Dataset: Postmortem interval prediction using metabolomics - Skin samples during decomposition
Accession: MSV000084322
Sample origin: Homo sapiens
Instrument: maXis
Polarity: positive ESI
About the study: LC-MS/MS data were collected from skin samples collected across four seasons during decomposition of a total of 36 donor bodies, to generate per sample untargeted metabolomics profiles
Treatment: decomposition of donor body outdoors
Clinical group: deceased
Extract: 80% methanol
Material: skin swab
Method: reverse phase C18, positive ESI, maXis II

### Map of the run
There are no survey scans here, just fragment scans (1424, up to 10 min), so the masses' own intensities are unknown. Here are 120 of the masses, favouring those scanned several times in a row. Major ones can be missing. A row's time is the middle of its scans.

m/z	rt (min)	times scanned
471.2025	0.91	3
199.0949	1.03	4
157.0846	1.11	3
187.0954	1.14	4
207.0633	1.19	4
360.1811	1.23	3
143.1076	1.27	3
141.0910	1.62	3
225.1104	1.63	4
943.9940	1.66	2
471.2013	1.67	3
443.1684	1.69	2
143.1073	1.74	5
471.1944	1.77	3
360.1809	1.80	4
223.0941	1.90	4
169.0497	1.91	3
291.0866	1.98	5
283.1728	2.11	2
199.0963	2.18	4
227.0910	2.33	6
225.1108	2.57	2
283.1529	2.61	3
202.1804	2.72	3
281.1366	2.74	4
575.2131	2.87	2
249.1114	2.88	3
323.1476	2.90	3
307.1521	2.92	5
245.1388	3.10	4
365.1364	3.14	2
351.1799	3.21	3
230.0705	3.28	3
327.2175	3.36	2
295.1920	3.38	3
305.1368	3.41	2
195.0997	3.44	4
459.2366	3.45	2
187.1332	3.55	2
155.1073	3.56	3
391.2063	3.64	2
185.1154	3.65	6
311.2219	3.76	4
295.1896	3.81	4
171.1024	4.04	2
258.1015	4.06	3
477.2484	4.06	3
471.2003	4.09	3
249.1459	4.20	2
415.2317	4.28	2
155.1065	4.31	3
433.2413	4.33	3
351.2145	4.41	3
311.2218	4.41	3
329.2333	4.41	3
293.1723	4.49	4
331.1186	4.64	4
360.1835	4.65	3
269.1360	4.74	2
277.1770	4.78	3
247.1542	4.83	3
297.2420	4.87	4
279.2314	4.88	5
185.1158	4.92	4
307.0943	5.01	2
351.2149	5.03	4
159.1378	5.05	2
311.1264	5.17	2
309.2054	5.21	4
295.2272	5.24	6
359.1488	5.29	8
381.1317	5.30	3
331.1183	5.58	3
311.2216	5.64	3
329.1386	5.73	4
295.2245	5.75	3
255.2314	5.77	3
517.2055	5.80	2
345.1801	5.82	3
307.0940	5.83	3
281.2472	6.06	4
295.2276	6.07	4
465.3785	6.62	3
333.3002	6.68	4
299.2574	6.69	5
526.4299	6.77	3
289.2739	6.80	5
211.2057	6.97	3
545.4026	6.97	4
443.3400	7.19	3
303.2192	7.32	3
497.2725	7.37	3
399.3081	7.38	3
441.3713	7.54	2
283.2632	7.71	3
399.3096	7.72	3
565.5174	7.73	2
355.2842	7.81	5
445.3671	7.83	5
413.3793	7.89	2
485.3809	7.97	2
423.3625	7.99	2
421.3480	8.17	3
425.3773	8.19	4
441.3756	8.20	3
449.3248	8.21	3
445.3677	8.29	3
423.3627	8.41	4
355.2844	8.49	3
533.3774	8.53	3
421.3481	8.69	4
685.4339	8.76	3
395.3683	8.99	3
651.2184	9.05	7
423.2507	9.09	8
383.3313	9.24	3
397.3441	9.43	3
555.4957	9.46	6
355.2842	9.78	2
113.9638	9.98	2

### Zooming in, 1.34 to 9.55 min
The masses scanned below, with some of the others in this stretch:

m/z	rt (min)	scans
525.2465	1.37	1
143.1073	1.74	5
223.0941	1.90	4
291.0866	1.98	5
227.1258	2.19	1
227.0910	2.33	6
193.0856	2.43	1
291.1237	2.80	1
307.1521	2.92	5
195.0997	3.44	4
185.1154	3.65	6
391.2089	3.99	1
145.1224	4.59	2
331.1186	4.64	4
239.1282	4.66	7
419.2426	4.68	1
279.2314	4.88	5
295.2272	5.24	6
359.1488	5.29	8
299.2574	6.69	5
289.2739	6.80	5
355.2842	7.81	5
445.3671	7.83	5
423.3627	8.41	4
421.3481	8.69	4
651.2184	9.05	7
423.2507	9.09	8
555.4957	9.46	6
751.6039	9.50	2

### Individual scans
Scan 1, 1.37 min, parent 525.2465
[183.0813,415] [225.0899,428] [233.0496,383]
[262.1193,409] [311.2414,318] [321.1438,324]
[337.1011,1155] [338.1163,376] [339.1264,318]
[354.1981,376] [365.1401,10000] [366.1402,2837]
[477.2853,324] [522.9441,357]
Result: Best ion formula, uncertain: C30H37O8+.
Annotated peaks: m/z 183.0813 C13H11O+; m/z 225.0899 C15H13O2+; m/z 365.1401 C22H21O5+

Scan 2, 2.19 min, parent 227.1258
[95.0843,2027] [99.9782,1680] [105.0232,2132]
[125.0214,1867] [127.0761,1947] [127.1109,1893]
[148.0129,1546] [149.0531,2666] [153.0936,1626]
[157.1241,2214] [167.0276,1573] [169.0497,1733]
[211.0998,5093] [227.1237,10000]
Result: Losses from the precursor: C5H8O4 to 95.0843. By mass alone: 157.1241 C9H17O2+. No formula scored well. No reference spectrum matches.

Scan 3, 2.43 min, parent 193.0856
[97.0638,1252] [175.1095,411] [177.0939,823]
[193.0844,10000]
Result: Best ion formula, uncertain: C11H13O3+. Another ion of the same compound would help confirm this.
Annotated peaks: m/z 97.0638 C6H9O+ (C5H4O2 lost); m/z 193.0844 C11H13O3+ precursor

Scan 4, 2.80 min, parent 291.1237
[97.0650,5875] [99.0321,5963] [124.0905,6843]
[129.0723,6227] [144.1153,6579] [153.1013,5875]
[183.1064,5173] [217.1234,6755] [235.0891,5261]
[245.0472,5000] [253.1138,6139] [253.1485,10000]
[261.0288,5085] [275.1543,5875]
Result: Losses from the precursor: C2H2O3 to 217.1234, C6H10O5 to 129.0723. No formula scored well. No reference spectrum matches.

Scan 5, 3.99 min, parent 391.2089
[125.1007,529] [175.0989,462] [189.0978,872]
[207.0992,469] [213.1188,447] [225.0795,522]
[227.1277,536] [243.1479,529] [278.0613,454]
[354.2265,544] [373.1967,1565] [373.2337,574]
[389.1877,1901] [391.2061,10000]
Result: Losses from the precursor: H2O to 373.1967. Candidate ion formulas, none certain: C17H31N2O8+, score 0.08. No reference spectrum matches.

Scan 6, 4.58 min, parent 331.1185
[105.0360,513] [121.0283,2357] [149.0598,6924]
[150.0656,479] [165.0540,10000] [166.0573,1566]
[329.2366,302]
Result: C18H19O6+; most likely C18H18O6 as [M+H]+. No structure assigned. This scan alone may not settle the call.
Annotated peaks: m/z 121.0283 C7H5O2+; m/z 149.0598 C9H9O2+; m/z 165.0540 C9H9O3+

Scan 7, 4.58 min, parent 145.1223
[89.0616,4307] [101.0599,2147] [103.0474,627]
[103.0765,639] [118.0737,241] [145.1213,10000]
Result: Ion formula C8H17O2+; adduct and structure open. This scan alone may not settle the call.

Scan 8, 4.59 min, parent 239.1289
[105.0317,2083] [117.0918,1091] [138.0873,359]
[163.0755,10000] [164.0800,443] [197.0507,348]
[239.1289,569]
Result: C13H19O4+; most likely C13H18O4 as [M+H]+. No structure assigned. This scan alone may not settle the call.
Chance of each structure for C13H18O4 [M+H]+: 1-(2-hydroxypropoxy)propan-2-yl benzoate, CC(O)COCC(C)OC(=O)c1ccccc1, p=17%; 1-(1-hydroxypropan-2-yloxy)propan-2-yl benzoate, CC(CO)OCC(C)OC(=O)c1ccccc1, p=8%; 2-(2-hydroxypropoxy)propyl benzoate, CC(O)COC(C)COC(=O)c1ccccc1, p=8%; 3-(3-hydroxypropoxy)propyl benzoate, O=C(OCCCOCCCO)c1ccccc1, p=5%; 2-(1-hydroxypropan-2-yloxy)propyl benzoate, CC(CO)OC(C)COC(=O)c1ccccc1, p=4%; none of these, p=58%
Annotated peaks: m/z 117.0918 C6H13O2+; m/z 163.0755 C10H11O2+ (C3H8O2 lost); m/z 239.1289 C13H19O4+ precursor

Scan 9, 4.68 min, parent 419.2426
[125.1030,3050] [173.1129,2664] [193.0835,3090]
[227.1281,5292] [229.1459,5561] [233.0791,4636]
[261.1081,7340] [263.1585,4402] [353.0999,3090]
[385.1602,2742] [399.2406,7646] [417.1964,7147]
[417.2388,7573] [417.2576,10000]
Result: Losses from the precursor: HF to 399.2406. No formula scored well. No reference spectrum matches.

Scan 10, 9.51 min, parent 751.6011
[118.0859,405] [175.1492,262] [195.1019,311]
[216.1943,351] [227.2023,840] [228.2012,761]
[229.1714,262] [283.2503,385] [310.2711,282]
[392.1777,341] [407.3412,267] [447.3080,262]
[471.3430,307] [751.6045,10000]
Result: By mass alone: 118.0859 C5H12NO2+. No formula scored well. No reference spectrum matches.

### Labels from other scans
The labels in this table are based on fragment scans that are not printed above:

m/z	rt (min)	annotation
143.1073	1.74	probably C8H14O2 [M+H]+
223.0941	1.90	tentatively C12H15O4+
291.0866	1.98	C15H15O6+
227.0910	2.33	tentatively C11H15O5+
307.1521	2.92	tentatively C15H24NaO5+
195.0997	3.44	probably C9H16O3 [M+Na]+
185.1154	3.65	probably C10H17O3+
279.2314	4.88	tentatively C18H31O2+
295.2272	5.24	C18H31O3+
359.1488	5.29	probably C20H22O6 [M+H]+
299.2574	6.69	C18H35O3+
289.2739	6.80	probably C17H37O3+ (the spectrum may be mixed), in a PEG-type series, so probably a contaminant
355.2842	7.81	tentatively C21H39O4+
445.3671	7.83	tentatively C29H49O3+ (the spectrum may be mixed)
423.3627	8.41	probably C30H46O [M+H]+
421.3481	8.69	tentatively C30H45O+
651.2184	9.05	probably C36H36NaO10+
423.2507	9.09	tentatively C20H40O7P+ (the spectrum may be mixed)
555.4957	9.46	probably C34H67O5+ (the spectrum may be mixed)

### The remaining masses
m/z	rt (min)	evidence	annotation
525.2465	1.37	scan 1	tentatively C30H37O8+
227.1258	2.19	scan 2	not assigned
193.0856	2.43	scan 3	tentatively C11H13O3+
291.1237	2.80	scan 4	not assigned
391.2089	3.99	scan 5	not assigned
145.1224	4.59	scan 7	probably C8H17O2+
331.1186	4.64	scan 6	probably C18H18O6 [M+H]+
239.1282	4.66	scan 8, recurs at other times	probably C13H18O4 [M+H]+ (perhaps background, or a peak's tail)
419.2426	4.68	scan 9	not assigned
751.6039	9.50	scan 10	not assigned